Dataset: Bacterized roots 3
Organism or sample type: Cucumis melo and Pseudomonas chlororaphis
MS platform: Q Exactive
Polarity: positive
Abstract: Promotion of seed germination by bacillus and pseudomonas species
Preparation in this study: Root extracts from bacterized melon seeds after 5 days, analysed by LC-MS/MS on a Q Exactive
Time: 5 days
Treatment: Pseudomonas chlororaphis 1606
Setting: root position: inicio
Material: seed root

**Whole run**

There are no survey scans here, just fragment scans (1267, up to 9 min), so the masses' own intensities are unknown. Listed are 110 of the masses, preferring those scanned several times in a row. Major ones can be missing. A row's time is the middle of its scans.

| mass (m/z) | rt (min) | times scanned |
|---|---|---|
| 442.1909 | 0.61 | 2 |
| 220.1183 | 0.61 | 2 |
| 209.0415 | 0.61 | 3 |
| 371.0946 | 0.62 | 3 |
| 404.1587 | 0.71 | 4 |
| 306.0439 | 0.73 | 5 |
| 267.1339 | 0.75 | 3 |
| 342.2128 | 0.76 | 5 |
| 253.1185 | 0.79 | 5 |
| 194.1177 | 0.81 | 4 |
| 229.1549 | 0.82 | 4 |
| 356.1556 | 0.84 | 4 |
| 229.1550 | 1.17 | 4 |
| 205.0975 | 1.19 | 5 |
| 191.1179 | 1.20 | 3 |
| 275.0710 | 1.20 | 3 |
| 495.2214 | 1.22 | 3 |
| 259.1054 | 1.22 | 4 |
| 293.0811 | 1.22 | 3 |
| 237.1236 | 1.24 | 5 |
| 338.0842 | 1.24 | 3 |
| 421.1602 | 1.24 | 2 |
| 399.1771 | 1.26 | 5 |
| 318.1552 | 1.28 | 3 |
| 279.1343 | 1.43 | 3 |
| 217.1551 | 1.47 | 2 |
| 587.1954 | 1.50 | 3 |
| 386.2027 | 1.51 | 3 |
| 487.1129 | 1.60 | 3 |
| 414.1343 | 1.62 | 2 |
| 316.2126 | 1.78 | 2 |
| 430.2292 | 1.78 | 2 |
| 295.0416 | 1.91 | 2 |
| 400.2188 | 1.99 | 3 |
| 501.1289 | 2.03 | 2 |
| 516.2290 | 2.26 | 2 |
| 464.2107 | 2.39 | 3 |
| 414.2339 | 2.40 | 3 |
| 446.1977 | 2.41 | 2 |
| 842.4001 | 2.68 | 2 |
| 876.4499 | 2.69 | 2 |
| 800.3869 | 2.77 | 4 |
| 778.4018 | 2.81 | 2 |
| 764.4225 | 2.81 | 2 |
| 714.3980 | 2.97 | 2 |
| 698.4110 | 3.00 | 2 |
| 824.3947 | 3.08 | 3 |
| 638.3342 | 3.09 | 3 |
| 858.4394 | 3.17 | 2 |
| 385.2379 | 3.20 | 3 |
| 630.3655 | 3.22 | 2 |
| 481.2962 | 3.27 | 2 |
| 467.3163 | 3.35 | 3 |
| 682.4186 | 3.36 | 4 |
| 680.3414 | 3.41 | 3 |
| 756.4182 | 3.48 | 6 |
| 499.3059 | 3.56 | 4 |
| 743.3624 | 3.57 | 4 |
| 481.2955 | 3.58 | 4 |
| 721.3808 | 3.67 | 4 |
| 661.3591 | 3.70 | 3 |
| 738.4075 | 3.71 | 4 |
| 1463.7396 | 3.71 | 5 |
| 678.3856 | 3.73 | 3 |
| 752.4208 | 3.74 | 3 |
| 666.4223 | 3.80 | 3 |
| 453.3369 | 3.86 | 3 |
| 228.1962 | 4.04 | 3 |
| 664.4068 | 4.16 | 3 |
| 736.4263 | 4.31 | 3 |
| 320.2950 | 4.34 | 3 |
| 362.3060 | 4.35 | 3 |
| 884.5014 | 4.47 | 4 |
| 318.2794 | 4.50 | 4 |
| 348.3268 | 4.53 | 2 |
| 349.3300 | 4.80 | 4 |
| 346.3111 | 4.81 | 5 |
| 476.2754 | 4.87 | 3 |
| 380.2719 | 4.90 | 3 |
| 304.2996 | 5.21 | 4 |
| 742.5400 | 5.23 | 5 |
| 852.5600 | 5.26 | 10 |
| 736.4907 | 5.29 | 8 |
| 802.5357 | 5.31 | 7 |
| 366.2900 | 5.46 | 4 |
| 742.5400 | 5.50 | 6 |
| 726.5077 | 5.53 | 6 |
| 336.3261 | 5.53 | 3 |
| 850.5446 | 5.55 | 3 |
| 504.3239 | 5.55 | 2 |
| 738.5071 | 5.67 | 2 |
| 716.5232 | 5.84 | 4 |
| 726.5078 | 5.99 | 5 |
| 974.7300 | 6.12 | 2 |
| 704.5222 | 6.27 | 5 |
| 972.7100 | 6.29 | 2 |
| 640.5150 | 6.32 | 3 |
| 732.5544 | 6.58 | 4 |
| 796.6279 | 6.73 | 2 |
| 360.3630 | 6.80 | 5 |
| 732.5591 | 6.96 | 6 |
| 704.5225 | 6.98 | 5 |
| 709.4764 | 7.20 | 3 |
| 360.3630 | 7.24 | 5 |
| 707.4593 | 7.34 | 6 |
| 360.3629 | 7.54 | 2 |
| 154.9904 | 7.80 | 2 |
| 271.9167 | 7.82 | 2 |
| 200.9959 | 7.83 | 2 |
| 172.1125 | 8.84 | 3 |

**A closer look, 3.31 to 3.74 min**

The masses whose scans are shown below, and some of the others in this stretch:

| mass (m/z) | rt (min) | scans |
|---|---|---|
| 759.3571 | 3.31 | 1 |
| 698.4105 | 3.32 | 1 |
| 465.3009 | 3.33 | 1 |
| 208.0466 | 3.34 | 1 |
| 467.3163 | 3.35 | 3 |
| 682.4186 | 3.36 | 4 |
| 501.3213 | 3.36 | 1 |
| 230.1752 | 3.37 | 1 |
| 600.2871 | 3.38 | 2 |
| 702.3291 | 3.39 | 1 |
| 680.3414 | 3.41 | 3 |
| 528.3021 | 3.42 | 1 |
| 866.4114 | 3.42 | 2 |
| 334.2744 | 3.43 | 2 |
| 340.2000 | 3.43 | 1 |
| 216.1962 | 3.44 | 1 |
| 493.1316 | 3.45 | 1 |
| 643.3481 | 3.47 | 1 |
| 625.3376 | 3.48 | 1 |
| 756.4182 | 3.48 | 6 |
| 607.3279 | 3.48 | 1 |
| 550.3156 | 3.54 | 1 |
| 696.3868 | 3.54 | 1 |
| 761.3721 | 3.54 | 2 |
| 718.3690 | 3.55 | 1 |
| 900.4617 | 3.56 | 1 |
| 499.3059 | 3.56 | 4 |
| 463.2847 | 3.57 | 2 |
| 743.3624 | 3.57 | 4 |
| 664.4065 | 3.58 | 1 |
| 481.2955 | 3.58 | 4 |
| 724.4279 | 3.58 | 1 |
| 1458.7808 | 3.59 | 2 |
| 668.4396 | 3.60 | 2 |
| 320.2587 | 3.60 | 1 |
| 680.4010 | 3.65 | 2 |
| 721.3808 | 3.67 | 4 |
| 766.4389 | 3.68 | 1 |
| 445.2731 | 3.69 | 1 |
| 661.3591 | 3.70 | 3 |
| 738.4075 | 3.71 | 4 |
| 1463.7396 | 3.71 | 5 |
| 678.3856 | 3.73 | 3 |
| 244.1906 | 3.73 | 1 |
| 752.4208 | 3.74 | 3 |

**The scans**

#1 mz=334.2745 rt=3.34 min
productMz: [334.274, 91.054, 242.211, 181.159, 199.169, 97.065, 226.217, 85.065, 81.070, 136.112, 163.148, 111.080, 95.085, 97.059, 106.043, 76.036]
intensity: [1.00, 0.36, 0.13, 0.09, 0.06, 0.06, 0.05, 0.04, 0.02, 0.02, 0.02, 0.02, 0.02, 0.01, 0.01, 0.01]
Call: Composition C21H36NO2+; not identified further.
Annotated peaks: 334.274 = precursor; 242.211 = C14H28NO2+ (C7H8 lost); 226.217 = C14H28NO+ (C7H8O lost); 199.169 = C12H23O2+ (C9H13N lost); 181.159 = C12H21O+ (C9H15NO lost); 163.148 = C12H19+ (C9H17NO2 lost); 136.112 = C9H14N+ (C12H22O2 lost); 111.080 = C7H11O+; 97.065 = C6H9O+; 95.085 = C7H11+; 91.054 = C7H7+; 85.065 = C5H9O+; 81.070 = C6H9+

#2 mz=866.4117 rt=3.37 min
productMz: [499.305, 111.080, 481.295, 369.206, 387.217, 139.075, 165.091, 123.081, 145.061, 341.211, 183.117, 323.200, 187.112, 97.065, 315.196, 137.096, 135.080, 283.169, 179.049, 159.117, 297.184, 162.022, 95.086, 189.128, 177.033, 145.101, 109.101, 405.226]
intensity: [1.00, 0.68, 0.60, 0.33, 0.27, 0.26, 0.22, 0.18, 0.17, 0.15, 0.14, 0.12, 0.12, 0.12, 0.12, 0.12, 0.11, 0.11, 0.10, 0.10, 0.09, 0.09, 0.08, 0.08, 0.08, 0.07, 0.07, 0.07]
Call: Ion formula probably C42H64N3O14S+.
Chance of each structure for C42H63N3O14S [M+H]+: CC(=O)OC(C)(C)C(CC(=O)C(C)(O)C1C(O)CC2(C)C3CC=C4C(CC(O)C(=O)C4(C)C)C3(C)C(=O)CC12C)SCC(NC(=O)CCC(N)C(=O)O)C(=O)NCC(=O)O (in silico), p=0.15; not listed, p=0.85
Annotated peaks: 405.226 = C27H33OS+; 315.196 = C20H27O3+; 189.128 = C13H17O+; 187.112 = C13H15O+; 183.117 = C14H15+; 165.091 = C10H13O2+; 162.022 = C5H8NO3S+; 159.117 = C12H15+; 145.101 = C11H13+; 145.061 = C5H9N2O3+; 139.075 = C8H11O2+; 137.096 = C9H13O+; 135.080 = C9H11O+; 123.081 = C8H11O+; 111.080 = C7H11O+; 109.101 = C8H13+; 97.065 = C6H9O+; 95.086 = C7H11+

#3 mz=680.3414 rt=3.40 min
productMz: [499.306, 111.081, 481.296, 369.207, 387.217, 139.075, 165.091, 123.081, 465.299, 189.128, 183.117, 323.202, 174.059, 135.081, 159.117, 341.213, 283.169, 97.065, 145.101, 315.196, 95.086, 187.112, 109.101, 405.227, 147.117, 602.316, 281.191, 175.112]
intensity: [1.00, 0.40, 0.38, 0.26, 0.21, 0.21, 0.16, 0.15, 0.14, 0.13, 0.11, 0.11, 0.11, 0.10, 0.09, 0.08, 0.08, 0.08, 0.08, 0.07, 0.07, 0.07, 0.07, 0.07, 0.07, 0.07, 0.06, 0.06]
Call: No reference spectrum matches. Ranked ion formulas (unconfirmed): C31H55NO13P+, score 0.23; C36H51NNaO10+, score 0.09. Low-mass fragments fit 159.117 C12H15+, 147.117 C11H15+, 145.101 C11H13+, 135.081 C9H11O+, 123.081 C8H11O+, 111.081 C7H11O+, 109.101 C8H13+, 97.065 C6H9O+, 95.086 C7H11+.

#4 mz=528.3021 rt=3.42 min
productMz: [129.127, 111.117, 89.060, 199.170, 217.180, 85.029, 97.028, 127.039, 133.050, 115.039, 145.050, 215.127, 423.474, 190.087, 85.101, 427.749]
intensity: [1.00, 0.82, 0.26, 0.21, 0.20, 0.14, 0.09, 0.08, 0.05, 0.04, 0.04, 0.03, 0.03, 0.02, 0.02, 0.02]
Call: C23H46NO12+; most likely C23H42O12 as [M+NH4]+. No structure assigned.
Annotated peaks: 217.180 = C12H25O3+; 199.170 = C12H23O2+; 133.050 = C5H9O4+; 129.127 = C8H17O+; 127.039 = C6H7O3+; 115.039 = C5H7O3+; 111.117 = C8H15+; 97.028 = C5H5O2+; 89.060 = C4H9O2+; 85.029 = C4H5O2+

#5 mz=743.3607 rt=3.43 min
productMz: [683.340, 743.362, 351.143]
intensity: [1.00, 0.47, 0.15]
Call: Likely Cucurbitacin B 2-O-beta-D-glucoside, CC(=O)OC(C)(C)C=CC(=O)C(C)(O)C1C(O)CC2(C)C3CC=C4C(CC(OC5OC(CO)C(O)C(O)C5O)C(=O)C4(C)C)C3(C)C(=O)CC12C or a close isomer (C38H56O13, [M+Na]+). Likely class: Steroids and steroid derivatives.
Chance of each structure for C38H56O13 [M+Na]+: Cucurbitacin B 2-O-beta-D-glucoside, CC(=O)OC(C)(C)C=CC(=O)C(C)(O)C1C(O)CC2(C)C3CC=C4C(CC(OC5OC(CO)C(O)C(O)C5O)C(=O)C4(C)C)C3(C)C(=O)CC12C, p=0.49; CC(=O)OC(C)(C)C=CC(=O)C(C)(O)C1C(O)CC2(C)C3CC=C4C(CC5OC6OC(CO)C(O)C(O)C6OC5(O)C4(C)C)C3(C)C(=O)CC12C, p=0.08; 25-Acetylbryoamarid, CC(=O)OC(C)(C)CCC(=O)C(C)(O)C1C(O)CC2(C)C3CC=C4C(C=C(OC5OC(CO)C(O)C(O)C5O)C(=O)C4(C)C)C3(C)C(=O)CC12C, p=0.06; not listed, p=0.37
Annotated peaks: 743.362 = precursor; 683.340 = C36H52NaO11+ (C2H4O2 lost); 351.143 = C18H23O7+

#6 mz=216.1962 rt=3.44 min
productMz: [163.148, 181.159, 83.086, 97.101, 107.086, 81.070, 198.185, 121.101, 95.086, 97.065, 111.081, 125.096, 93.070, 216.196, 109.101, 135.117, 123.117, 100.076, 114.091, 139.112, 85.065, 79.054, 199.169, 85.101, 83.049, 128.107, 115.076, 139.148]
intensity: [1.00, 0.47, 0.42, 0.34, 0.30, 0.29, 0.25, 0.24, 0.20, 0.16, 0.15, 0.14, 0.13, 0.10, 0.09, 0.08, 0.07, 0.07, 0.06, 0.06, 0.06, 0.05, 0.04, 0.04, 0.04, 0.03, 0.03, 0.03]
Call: Composition C12H26NO2+; not identified further.
Annotated peaks: 216.196 = precursor; 199.169 = C12H23O2+ (NH3 lost); 198.185 = C12H24NO+ (H2O lost); 181.159 = C12H21O+ (H2O + NH3 lost); 163.148 = C12H19+ (2 H2O + NH3 lost); 139.112 = C9H15O+; 135.117 = C10H15+; 123.117 = C9H15+; 121.101 = C9H13+; 114.091 = C6H12NO+ (C6H14O lost); 111.081 = C7H11O+; 109.101 = C8H13+; 107.086 = C8H11+; 100.076 = C5H10NO+ (C7H16O lost); 97.101 = C7H13+ (C5H13NO2 lost); 97.065 = C6H9O+; 95.086 = C7H11+; 93.070 = C7H9+; 85.101 = C6H13+ (C6H13NO2 lost); 85.065 = C5H9O+ (C7H17NO lost); 83.086 = C6H11+ (C6H15NO2 lost); 81.070 = C6H9+; 79.054 = C6H7+

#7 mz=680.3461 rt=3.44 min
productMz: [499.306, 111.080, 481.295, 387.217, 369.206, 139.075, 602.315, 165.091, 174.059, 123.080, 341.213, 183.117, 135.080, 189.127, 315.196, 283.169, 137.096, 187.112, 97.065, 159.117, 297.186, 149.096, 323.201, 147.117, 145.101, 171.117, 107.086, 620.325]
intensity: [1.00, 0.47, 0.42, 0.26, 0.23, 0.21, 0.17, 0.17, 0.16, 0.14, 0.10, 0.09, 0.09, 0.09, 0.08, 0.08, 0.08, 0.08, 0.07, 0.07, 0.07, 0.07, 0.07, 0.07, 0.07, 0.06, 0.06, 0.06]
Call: Ion formula probably C35H54NO10S+. Another ion of the same compound would help confirm this.
Annotated peaks: 620.325 = C33H50NO8S+ (C2H4O2 lost); 602.315 = C33H48NO7S+ (C2H6O3 lost); 499.306 = C30H43O6+ (C5H11NO4S lost); 481.295 = C30H41O5+ (C5H13NO5S lost); 387.217 = C23H31O5+; 369.206 = C23H29O4+; 341.213 = C22H29O3+; 323.201 = C22H27O2+; 315.196 = C20H27O3+; 297.186 = C20H25O2+; 283.169 = C19H23O2+; 189.127 = C13H17O+; 187.112 = C13H15O+; 183.117 = C14H15+; 174.059 = C7H12NO2S+; 171.117 = C13H15+; 165.091 = C10H13O2+; 159.117 = C12H15+; 149.096 = C10H13O+; 147.117 = C11H15+; 145.101 = C11H13+; 139.075 = C8H11O2+; 137.096 = C9H13O+; 135.080 = C9H11O+; 123.080 = C8H11O+; 111.080 = C7H11O+; 107.086 = C8H11+; 97.065 = C6H9O+

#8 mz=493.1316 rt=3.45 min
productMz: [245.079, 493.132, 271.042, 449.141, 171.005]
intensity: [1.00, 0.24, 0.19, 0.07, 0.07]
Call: C21H26NaO12+; most likely C21H26O12 as [M+Na]+. No structure assigned.
Chance of each structure for C21H26O12 [M+Na]+: CCCCOC(=O)c1ccccc1C(=O)OC1OC(COC(=O)CC(=O)O)C(O)C(O)C1O (in silico), p=0.14; not listed, p=0.86
Annotated peaks: 493.132 = precursor; 449.141 = C20H26NaO10+ (CO2 lost); 271.042 = C9H12NaO8+; 245.079 = C12H14NaO4+

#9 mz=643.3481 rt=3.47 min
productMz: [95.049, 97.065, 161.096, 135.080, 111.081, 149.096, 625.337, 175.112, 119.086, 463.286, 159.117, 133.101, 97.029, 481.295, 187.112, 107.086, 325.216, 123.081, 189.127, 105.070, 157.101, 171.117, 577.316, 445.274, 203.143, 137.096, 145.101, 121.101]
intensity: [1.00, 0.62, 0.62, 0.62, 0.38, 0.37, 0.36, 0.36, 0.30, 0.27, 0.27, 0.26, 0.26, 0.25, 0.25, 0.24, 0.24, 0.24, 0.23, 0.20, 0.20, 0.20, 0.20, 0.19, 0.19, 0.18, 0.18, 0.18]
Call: Composition C36H51O10+; not identified further. Likely class: Steroids and steroid derivatives.
Annotated peaks: 625.337 = C36H49O9+ (H2O lost); 577.316 = C35H45O7+; 481.295 = C30H41O5+ (C6H10O5 lost); 463.286 = C30H39O4+ (C6H12O6 lost); 445.274 = C30H37O3+ (C6H14O7 lost); 325.216 = C22H29O2+; 203.143 = C14H19O+; 189.127 = C13H17O+; 187.112 = C13H15O+; 175.112 = C12H15O+; 171.117 = C13H15+; 161.096 = C11H13O+; 159.117 = C12H15+; 157.101 = C12H13+; 149.096 = C10H13O+; 145.101 = C11H13+; 137.096 = C9H13O+; 135.080 = C9H11O+; 133.101 = C10H13+; 123.081 = C8H11O+; 121.101 = C9H13+; 119.086 = C9H11+; 111.081 = C7H11O+; 107.086 = C8H11+; 105.070 = C8H9+; 97.065 = C6H9O+; 97.029 = C5H5O2+; 95.049 = C6H7O+

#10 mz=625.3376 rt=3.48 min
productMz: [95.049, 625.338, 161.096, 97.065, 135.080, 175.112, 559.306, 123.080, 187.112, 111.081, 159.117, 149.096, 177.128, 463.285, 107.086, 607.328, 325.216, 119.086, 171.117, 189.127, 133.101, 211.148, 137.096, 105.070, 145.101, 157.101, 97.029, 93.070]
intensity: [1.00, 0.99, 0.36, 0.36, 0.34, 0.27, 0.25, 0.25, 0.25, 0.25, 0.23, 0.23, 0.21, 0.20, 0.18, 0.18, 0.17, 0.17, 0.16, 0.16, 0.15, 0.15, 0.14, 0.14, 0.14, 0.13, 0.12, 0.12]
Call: Composition C36H49O9+; not identified further.
Annotated peaks: 625.338 = precursor; 607.328 = C36H47O8+ (H2O lost); 559.306 = C35H43O6+; 463.285 = C30H39O4+ (C6H10O5 lost); 325.216 = C22H29O2+; 211.148 = C16H19+; 189.127 = C13H17O+; 187.112 = C13H15O+; 177.128 = C12H17O+; 175.112 = C12H15O+; 171.117 = C13H15+; 161.096 = C11H13O+; 159.117 = C12H15+; 157.101 = C12H13+; 149.096 = C10H13O+; 145.101 = C11H13+; 137.096 = C9H13O+; 135.080 = C9H11O+; 133.101 = C10H13+; 123.080 = C8H11O+; 119.086 = C9H11+; 111.081 = C7H11O+; 107.086 = C8H11+; 105.070 = C8H9+; 97.065 = C6H9O+; 97.029 = C5H5O2+; 95.049 = C6H7O+; 93.070 = C7H9+

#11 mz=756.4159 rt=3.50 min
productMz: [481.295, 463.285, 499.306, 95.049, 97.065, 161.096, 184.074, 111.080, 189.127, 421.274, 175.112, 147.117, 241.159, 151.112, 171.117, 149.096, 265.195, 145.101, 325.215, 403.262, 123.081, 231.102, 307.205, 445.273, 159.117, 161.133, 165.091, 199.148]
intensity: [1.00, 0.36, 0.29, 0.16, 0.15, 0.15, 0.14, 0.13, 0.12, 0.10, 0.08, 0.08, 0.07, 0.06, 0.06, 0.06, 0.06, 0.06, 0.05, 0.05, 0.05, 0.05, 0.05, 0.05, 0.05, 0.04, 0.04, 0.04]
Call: Level 3: related to the [M+NH4]+ ion of Cucurbitacin B 2-O-beta-D-glucoside, CC(=O)OC(C)(C)C=CC(=O)C(C)(O)C1C(O)CC2(C)C3CC=C4C(CC(OC5OC(CO)C(O)C(O)C5O)C(=O)C4(C)C)C3(C)C(=O)CC12C, with +H2O (+18.0106 Da). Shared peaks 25, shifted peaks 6. That gives C38H62NO14+. The scaffold is a hypothesis.
Annotated peaks: 499.306 = C30H43O6+; 325.215 = C22H29O2+; 241.159 = C17H21O+; 231.102 = C14H15O3+; 199.148 = C15H19+; 189.127 = C13H17O+; 175.112 = C12H15O+; 171.117 = C13H15+; 161.133 = C12H17+; 161.096 = C11H13O+; 159.117 = C12H15+; 151.112 = C10H15O+; 149.096 = C10H13O+; 147.117 = C11H15+; 145.101 = C11H13+; 123.081 = C8H11O+; 111.080 = C7H11O+; 97.065 = C6H9O+; 95.049 = C6H7O+

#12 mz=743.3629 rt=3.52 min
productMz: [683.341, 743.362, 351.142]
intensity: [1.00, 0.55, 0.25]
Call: C38H56NaO13+; most likely C38H56O13 as [M+Na]+. No structure assigned. Likely class: Steroids and steroid derivatives.
Annotated peaks: 743.362 = precursor; 683.341 = C36H52NaO11+ (C2H4O2 lost); 351.142 = C16H24NaO7+

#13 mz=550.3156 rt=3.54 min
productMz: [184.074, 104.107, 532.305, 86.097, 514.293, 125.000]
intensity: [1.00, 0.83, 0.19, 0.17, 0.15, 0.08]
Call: Composition C26H49NO9P+; not identified further. Likely class: Glycerophospholipids.
Annotated peaks: 532.305 = C26H47NO8P+ (H2O lost); 514.293 = C26H45NO7P+ (2 H2O lost); 184.074 = C5H15NO4P+; 125.000 = C2H6O4P+; 104.107 = C5H14NO+; 86.097 = C5H12N+

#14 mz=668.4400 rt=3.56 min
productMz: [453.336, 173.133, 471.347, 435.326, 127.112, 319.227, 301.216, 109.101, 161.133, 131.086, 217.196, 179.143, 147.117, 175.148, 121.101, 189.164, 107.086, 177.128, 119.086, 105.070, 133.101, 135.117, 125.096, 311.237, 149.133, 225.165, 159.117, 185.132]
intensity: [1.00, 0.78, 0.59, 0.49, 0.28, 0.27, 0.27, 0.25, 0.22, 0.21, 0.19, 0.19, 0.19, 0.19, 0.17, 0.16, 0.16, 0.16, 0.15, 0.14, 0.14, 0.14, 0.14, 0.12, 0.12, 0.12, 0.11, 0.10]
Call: C36H62NO10+; most likely C36H58O10 as [M+NH4]+. No structure assigned.
Annotated peaks: 471.347 = C30H47O4+ (C6H15NO6 lost); 319.227 = C20H31O3+; 311.237 = C22H31O+; 301.216 = C20H29O2+; 225.165 = C17H21+; 217.196 = C16H25+; 189.164 = C14H21+; 185.132 = C14H17+; 179.143 = C12H19O+; 177.128 = C12H17O+; 175.148 = C13H19+; 173.133 = C13H17+; 161.133 = C12H17+; 159.117 = C12H15+; 149.133 = C11H17+; 147.117 = C11H15+; 135.117 = C10H15+; 133.101 = C10H13+; 131.086 = C10H11+; 127.112 = C8H15O+; 125.096 = C8H13O+; 121.101 = C9H13+; 119.086 = C9H11+; 109.101 = C8H13+; 107.086 = C8H11+; 105.070 = C8H9+

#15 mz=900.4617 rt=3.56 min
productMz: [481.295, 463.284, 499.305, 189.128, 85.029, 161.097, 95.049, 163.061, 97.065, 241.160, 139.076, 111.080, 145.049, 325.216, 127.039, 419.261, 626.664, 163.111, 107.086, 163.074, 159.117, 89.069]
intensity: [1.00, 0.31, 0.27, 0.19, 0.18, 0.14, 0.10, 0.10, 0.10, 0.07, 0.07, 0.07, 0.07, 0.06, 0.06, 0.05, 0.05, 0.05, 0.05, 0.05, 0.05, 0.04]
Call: C44H70NO18+; most likely C44H66O18 as [M+NH4]+. No structure assigned.
Chance of each structure for C44H66O18 [M+NH4]+: CC(=O)OC(C)(C)C=CC(=O)C(C)(O)C1C(O)CC2(C)C3CC=C4C(CC(OC5OC(CO)C(O)C(O)C5OC5OC(CO)C(O)C(O)C5O)C(=O)C4(C)C)C3(C)C(=O)CC12C (in silico), p=0.06; CC(=O)OC(C)(C)C=CC(=O)C(C)(O)C1C(O)CC2(C)C3CC=C4C(CC(OC5OC(CO)C(OC6OC(CO)C(O)C(O)C6O)C(O)C5O)C(=O)C4(C)C)C3(C)C(=O)CC12C (in silico), p=0.04; not listed, p=0.90
Annotated peaks: 499.305 = C30H43O6+; 481.295 = C30H41O5+; 463.284 = C30H39O4+; 325.216 = C22H29O2+; 241.160 = C17H21O+; 189.128 = C13H17O+; 163.111 = C11H15O+; 163.061 = C6H11O5+; 159.117 = C12H15+; 145.049 = C6H9O4+; 139.076 = C8H11O2+; 127.039 = C6H7O3+; 111.080 = C7H11O+; 107.086 = C8H11+; 97.065 = C6H9O+; 95.049 = C6H7O+; 85.029 = C4H5O2+

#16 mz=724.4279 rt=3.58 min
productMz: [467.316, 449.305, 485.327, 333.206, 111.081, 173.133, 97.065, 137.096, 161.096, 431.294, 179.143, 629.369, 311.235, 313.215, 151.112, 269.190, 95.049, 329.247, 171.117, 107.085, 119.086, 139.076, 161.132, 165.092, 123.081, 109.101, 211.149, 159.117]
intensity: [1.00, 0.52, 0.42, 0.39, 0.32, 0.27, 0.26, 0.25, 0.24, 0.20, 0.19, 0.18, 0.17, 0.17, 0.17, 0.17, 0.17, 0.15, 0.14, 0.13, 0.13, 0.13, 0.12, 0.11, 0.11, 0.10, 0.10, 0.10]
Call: C38H62NO12+; most likely C38H58O12 as [M+NH4]+. No structure assigned. Likely class: Steroids and steroid derivatives.
Chance of each structure for C38H58O12 [M+NH4]+: CC(=O)OC(C)(C)C=CC(=O)C(C)(O)C1CCC2(C)C3CC=C4C(CC(OC5OC(CO)C(O)C(O)C5O)C(O)C4(C)C)C3(C)C(=O)CC12C, p=0.07; CC(=O)OC(C)(C)C=CC(=O)C(C)(O)C1C(O)CC2(C)C3CC=C4C(CC(OC5OC(CO)C(O)C(O)C5O)C(=O)C4(C)C)C3(C)CCC12C (in silico), p=0.04; CC(=O)OC(C)(C)C=CC(=O)C(C)(O)C1C(O)CC2(C)C3CC=C4C(CCC(OC5OC(CO)C(O)C(O)C5O)C4(C)C)C3(C)C(=O)CC12C (in silico), p=0.03; not listed, p=0.86
Annotated peaks: 629.369 = C36H53O9+; 485.327 = C30H45O5+; 467.316 = C30H43O4+; 333.206 = C20H29O4+; 329.247 = C22H33O2+; 313.215 = C21H29O2+; 269.190 = C19H25O+; 211.149 = C16H19+; 179.143 = C12H19O+; 173.133 = C13H17+; 171.117 = C13H15+; 165.092 = C10H13O2+; 161.132 = C12H17+; 161.096 = C11H13O+; 159.117 = C12H15+; 151.112 = C10H15O+; 139.076 = C8H11O2+; 137.096 = C9H13O+; 123.081 = C8H11O+; 119.086 = C9H11+; 111.081 = C7H11O+; 109.101 = C8H13+; 107.085 = C8H11+; 97.065 = C6H9O+; 95.049 = C6H7O+

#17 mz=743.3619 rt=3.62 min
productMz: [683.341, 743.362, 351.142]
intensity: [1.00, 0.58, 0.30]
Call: Likely Cucurbitacin B 2-O-beta-D-glucoside, CC(=O)OC(C)(C)C=CC(=O)C(C)(O)C1C(O)CC2(C)C3CC=C4C(CC(OC5OC(CO)C(O)C(O)C5O)C(=O)C4(C)C)C3(C)C(=O)CC12C or a close isomer (C38H56O13, [M+Na]+). Likely class: Steroids and steroid derivatives.
Chance of each structure for C38H56O13 [M+Na]+: Cucurbitacin B 2-O-beta-D-glucoside, CC(=O)OC(C)(C)C=CC(=O)C(C)(O)C1C(O)CC2(C)C3CC=C4C(CC(OC5OC(CO)C(O)C(O)C5O)C(=O)C4(C)C)C3(C)C(=O)CC12C, p=0.49; CC(=O)OC(C)(C)C=CC(=O)C(C)(O)C1C(OC2OC(CO)C(O)C(O)C2O)CC2(C)C3CC=C4C(CC(O)C(=O)C4(C)C)C3(C)C(=O)CC12C, p=0.05; CC(=O)OC(C)(C)C=CC(=O)C(C)(O)C1C(O)CC2(C)C3CC=C4C(CC5OC6OC(CO)C(O)C(O)C6OC5(O)C4(C)C)C3(C)C(=O)CC12C, p=0.05; not listed, p=0.41
Annotated peaks: 743.362 = precursor; 683.341 = C36H52NaO11+ (C2H4O2 lost); 351.142 = C16H24NaO7+

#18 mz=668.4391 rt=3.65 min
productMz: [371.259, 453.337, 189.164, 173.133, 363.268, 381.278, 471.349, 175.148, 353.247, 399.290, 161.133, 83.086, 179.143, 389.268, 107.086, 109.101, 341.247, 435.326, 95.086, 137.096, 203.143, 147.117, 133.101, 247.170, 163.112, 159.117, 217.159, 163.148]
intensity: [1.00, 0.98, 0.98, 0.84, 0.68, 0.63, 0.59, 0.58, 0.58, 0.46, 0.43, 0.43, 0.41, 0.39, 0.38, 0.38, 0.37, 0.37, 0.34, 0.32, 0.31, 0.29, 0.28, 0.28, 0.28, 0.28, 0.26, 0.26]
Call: Composition C36H62NO10+; not identified further.
Annotated peaks: 399.290 = C26H39O3+; 389.268 = C24H37O4+; 371.259 = C24H35O3+; 363.268 = C26H35O+; 353.247 = C24H33O2+; 341.247 = C23H33O2+; 247.170 = C16H23O2+; 217.159 = C15H21O+; 203.143 = C14H19O+; 189.164 = C14H21+; 179.143 = C12H19O+; 175.148 = C13H19+; 173.133 = C13H17+; 163.148 = C12H19+; 163.112 = C11H15O+; 161.133 = C12H17+; 159.117 = C12H15+; 147.117 = C11H15+; 137.096 = C9H13O+; 133.101 = C10H13+; 109.101 = C8H13+; 107.086 = C8H11+; 95.086 = C7H11+; 83.086 = C6H11+

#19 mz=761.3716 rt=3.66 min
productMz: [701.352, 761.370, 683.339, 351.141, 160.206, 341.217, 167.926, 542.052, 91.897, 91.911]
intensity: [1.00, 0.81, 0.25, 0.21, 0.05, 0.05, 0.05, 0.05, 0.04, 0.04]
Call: C38H58NaO14+; most likely C38H58O14 as [M+Na]+. No structure assigned.
Chance of each structure for C38H58O14 [M+Na]+: CC(=O)OC(C)(C)C=CC(=O)C(C)(O)C1C(O)CC2(C)C3C(O)C=C4C(CC(OC5OC(CO)C(O)C(O)C5O)C(O)C4(C)C)C3(C)C(=O)CC12C (in silico), p=0.10; not listed, p=0.90
Annotated peaks: 761.370 = precursor; 701.352 = C36H54NaO12+ (C2H4O2 lost); 683.339 = C36H52NaO11+ (C2H6O3 lost); 351.141 = C16H24NaO7+; 341.217 = C15H33O8+

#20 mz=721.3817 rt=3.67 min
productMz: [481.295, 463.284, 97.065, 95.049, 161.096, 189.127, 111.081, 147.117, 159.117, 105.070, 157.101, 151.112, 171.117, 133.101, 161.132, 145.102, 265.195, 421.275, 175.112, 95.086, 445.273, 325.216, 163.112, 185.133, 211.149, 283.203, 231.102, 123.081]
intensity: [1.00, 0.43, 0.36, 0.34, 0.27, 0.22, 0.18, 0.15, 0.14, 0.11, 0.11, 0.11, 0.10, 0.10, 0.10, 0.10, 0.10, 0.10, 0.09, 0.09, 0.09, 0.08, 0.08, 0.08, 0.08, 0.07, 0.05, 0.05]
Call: [M+H]+ of C38H56O13. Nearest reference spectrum Cucurbitacin B 2-O-beta-D-glucoside, CC(=O)OC(C)(C)C=CC(=O)C(C)(O)C1C(O)CC2(C)C3CC=C4C(CC(OC5OC(CO)C(O)C(O)C5O)C(=O)C4(C)C)C3(C)C(=O)CC12C; the fit is partial, so an isomer is as likely.
Annotated peaks: 481.295 = C30H41O5+; 463.284 = C30H39O4+; 421.275 = C28H37O3+; 325.216 = C22H29O2+; 265.195 = C20H25+; 231.102 = C14H15O3+; 189.127 = C13H17O+; 185.133 = C14H17+; 175.112 = C12H15O+; 171.117 = C13H15+; 163.112 = C11H15O+; 161.132 = C12H17+; 161.096 = C11H13O+; 159.117 = C12H15+; 157.101 = C12H13+; 151.112 = C10H15O+; 147.117 = C11H15+; 145.102 = C11H13+; 133.101 = C10H13+; 123.081 = C8H11O+; 111.081 = C7H11O+; 105.070 = C8H9+; 97.065 = C6H9O+; 95.086 = C7H11+; 95.049 = C6H7O+

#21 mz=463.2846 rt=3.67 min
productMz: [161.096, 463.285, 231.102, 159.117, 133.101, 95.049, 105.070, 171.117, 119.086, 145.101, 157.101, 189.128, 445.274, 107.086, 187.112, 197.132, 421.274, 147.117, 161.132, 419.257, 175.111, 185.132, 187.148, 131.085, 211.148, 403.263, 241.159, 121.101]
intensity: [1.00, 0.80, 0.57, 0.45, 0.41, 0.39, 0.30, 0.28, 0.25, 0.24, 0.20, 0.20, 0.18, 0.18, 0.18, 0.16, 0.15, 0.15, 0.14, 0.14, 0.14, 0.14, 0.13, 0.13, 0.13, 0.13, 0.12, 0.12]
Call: Composition C30H39O4+; not identified further.
Annotated peaks: 463.285 = precursor; 445.274 = C30H37O3+ (H2O lost); 421.274 = C28H37O3+ (C2H2O lost); 419.257 = C28H35O3+ (C2H4O lost); 403.263 = C28H35O2+ (C2H4O2 lost); 241.159 = C17H21O+; 231.102 = C14H15O3+; 211.148 = C16H19+; 197.132 = C15H17+; 189.128 = C13H17O+; 187.148 = C14H19+; 187.112 = C13H15O+; 185.132 = C14H17+; 175.111 = C12H15O+; 171.117 = C13H15+; 161.132 = C12H17+; 161.096 = C11H13O+; 159.117 = C12H15+; 157.101 = C12H13+; 147.117 = C11H15+; 145.101 = C11H13+; 133.101 = C10H13+; 131.085 = C10H11+; 121.101 = C9H13+; 119.086 = C9H11+; 107.086 = C8H11+; 105.070 = C8H9+; 95.049 = C6H7O+

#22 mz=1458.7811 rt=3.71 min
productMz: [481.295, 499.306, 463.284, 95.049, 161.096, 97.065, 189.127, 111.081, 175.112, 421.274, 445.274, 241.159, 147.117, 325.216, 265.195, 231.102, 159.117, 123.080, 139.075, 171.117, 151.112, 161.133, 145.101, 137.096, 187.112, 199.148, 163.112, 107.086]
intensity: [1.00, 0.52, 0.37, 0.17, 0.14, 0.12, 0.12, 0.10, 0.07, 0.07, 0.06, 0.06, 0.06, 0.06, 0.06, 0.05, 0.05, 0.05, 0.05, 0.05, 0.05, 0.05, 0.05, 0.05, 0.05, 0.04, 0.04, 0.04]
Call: Appears at about the same time as scan 20, and the two masses fit one molecule, C38H56O13, as [M+H]+ there and [2M+NH4]+ here. [2M+NH4]+ of C38H56O13; a weak lead is Cucurbitacin B 2-O-beta-D-glucoside, CC(=O)OC(C)(C)C=CC(=O)C(C)(O)C1C(O)CC2(C)C3CC=C4C(CC(OC5OC(CO)C(O)C(O)C5O)C(=O)C4(C)C)C3(C)C(=O)CC12C or something close to it. Another ion of the same compound would help confirm this.
Annotated peaks: 499.306 = C30H43O6+; 481.295 = C30H41O5+; 463.284 = C30H39O4+; 445.274 = C30H37O3+; 421.274 = C28H37O3+; 325.216 = C22H29O2+; 265.195 = C20H25+; 241.159 = C17H21O+; 231.102 = C14H15O3+; 199.148 = C15H19+; 189.127 = C13H17O+; 187.112 = C13H15O+; 175.112 = C12H15O+; 171.117 = C13H15+; 163.112 = C11H15O+; 161.133 = C12H17+; 161.096 = C11H13O+; 159.117 = C12H15+; 151.112 = C10H15O+; 147.117 = C11H15+; 145.101 = C11H13+; 139.075 = C8H11O2+; 137.096 = C9H13O+; 123.080 = C8H11O+; 111.081 = C7H11O+; 107.086 = C8H11+; 97.065 = C6H9O+; 95.049 = C6H7O+

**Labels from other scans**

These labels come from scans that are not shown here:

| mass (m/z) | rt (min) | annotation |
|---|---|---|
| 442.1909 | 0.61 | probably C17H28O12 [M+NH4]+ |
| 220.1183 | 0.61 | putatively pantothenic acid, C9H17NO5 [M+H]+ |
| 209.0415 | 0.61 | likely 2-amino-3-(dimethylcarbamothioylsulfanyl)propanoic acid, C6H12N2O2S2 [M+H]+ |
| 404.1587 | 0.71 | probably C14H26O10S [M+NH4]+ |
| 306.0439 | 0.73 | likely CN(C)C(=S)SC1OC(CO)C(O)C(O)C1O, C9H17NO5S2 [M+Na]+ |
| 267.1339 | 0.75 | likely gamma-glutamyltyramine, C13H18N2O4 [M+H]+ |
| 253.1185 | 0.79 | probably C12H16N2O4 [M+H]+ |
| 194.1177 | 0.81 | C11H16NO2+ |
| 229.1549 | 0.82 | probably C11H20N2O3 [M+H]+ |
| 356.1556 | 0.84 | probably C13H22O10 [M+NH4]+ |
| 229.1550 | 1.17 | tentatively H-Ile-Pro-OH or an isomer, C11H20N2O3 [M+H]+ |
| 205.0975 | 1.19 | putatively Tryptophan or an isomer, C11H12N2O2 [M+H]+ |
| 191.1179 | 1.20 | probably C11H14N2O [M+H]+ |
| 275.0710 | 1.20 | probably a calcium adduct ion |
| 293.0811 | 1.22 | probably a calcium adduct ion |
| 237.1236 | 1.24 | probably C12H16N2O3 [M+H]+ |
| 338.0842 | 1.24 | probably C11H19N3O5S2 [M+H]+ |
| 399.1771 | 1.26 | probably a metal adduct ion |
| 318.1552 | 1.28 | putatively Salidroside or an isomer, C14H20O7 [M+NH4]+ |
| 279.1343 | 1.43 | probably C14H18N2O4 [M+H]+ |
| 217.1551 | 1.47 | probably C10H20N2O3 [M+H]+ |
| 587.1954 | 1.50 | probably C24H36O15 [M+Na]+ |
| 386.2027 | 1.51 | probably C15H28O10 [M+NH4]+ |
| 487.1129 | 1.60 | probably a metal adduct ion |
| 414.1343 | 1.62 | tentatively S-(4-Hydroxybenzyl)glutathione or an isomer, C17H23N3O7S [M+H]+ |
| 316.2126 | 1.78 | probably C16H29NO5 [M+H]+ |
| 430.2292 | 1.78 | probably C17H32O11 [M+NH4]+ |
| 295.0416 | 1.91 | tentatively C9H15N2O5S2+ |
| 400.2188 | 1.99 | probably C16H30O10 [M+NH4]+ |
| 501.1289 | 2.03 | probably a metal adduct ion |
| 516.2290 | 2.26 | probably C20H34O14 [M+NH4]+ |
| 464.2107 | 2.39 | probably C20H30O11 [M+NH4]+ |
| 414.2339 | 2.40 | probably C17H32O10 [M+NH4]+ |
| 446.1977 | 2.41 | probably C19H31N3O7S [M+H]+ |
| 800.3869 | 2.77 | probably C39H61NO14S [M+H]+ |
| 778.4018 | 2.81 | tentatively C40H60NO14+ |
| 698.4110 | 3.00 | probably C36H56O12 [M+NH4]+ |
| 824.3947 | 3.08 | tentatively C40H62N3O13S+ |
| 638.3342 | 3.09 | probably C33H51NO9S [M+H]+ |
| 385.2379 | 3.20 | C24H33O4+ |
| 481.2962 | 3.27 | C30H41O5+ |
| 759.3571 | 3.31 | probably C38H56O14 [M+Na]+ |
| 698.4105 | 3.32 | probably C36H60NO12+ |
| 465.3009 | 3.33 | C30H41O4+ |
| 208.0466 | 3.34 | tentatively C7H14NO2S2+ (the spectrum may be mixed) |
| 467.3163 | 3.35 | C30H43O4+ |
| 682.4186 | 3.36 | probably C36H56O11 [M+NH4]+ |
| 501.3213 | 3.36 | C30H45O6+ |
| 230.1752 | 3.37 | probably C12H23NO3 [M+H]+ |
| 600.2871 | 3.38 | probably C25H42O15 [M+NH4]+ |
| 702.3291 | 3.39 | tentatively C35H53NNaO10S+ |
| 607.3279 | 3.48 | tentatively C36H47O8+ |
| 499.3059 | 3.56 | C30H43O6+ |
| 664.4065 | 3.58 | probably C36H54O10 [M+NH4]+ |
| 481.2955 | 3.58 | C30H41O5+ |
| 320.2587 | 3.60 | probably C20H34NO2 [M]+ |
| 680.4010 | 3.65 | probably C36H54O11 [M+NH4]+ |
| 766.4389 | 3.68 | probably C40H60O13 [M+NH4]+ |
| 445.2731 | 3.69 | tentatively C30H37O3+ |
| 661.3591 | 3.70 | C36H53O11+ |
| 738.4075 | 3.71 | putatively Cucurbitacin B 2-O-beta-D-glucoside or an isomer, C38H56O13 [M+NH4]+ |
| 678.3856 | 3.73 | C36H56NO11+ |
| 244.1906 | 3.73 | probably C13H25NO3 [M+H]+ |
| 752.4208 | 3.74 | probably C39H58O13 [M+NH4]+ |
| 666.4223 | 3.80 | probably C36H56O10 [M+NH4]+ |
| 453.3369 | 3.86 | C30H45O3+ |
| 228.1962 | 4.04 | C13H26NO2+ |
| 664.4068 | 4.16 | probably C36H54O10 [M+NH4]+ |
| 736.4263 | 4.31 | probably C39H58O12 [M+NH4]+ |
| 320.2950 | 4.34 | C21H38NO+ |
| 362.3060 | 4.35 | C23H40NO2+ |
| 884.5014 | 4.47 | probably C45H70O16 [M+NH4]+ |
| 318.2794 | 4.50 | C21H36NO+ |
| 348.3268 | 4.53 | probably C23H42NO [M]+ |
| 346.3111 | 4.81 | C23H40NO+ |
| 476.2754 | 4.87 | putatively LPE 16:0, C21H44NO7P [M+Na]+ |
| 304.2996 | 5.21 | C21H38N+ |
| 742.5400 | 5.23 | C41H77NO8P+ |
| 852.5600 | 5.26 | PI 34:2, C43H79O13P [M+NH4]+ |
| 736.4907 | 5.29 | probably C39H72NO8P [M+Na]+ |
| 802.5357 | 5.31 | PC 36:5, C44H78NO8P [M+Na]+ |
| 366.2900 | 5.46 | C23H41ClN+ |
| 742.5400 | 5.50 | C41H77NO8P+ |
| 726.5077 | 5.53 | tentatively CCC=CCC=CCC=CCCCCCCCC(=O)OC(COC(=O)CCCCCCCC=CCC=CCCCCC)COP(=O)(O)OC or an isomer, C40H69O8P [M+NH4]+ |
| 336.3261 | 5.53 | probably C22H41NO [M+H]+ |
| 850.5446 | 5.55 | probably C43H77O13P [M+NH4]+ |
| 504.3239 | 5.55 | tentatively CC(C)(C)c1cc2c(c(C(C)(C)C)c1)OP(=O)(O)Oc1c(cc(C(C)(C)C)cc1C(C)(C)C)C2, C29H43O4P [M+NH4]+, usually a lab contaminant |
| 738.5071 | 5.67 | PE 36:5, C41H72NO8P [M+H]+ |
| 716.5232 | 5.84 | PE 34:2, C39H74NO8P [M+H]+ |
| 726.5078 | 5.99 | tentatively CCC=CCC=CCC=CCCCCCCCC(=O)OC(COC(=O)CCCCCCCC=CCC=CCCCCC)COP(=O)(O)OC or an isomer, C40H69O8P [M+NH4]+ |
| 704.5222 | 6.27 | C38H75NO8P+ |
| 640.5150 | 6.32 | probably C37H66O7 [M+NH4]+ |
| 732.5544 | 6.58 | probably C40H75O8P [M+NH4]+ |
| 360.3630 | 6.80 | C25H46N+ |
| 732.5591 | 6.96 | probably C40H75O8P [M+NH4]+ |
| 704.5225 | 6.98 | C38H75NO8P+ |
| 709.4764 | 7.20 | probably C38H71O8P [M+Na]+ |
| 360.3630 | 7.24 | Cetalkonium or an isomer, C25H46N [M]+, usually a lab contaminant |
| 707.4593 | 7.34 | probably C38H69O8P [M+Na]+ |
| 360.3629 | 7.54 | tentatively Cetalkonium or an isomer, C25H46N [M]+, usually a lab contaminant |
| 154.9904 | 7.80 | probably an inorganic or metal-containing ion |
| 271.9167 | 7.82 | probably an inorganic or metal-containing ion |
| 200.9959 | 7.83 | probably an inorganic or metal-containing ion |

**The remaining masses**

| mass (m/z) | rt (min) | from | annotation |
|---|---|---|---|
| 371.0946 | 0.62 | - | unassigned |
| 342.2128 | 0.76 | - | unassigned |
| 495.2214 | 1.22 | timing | probably [2M+Na]+ of the molecule that gives 237.1236 (C12H16N2O3) |
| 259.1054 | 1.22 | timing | probably [M+Na]+ of the molecule that gives 237.1236 (C12H16N2O3) |
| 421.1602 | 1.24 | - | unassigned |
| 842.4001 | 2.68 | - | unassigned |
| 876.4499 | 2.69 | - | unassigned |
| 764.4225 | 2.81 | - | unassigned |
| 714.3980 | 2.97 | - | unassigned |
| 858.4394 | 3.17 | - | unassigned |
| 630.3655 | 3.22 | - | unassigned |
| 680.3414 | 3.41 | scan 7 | tentatively C35H54NO10S+ |
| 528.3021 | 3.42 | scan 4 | probably C23H42O12 [M+NH4]+ |
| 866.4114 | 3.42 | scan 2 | tentatively C42H64N3O14S+ |
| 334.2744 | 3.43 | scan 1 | C21H36NO2+ |
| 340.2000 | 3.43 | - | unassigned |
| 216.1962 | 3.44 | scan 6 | C12H26NO2+ |
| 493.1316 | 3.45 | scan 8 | probably C21H26O12 [M+Na]+ |
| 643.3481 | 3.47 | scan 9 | C36H51O10+ |
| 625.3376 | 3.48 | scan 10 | C36H49O9+ |
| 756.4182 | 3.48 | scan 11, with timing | probably [M+NH4]+ of the molecule that gives 761.3721 (C38H58O14) |
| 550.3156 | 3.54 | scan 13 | C26H49NO9P+ |
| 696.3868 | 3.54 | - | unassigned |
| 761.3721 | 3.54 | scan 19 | probably C38H58O14 [M+Na]+ |
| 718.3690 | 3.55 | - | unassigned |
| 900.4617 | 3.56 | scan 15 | probably C44H66O18 [M+NH4]+ |
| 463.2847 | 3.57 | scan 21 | C30H39O4+ |
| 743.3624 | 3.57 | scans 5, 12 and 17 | likely Cucurbitacin B 2-O-beta-D-glucoside or an isomer, C38H56O13 [M+Na]+ |
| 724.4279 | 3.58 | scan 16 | probably C38H58O12 [M+NH4]+ |
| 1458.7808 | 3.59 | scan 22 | tentatively Cucurbitacin B 2-O-beta-D-glucoside or an isomer, C38H56O13 [2M+NH4]+ |
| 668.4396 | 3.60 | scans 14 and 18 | probably C36H58O10 [M+NH4]+ |
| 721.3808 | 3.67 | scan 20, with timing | probably [M+H]+ of the molecule that gives 738.4075 (putatively Cucurbitacin B 2-O-beta-D-glucoside or an isomer) |
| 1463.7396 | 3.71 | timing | probably [2M+Na]+ of the molecule that gives 738.4075 (putatively Cucurbitacin B 2-O-beta-D-glucoside or an isomer) |
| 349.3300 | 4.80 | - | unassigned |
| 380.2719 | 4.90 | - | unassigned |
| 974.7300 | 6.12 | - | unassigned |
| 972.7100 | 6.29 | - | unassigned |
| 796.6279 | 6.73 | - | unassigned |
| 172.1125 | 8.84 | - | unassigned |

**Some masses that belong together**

- At 1.24 min, 3 masses probably come from one molecule, C12H16N2O3: 237.1236 [M+H]+, 259.1054 [M+Na]+ and 495.2214 [2M+Na]+.
- At 3.54 min, 2 masses probably come from one molecule, C38H58O14: 761.3721 [M+Na]+ and 756.4182 [M+NH4]+.
- At 3.71 min, 3 masses probably come from one molecule, putatively Cucurbitacin B 2-O-beta-D-glucoside or an isomer (C38H56O13): 738.4075 [M+NH4]+, 721.3808 [M+H]+ and 1463.7396 [2M+Na]+.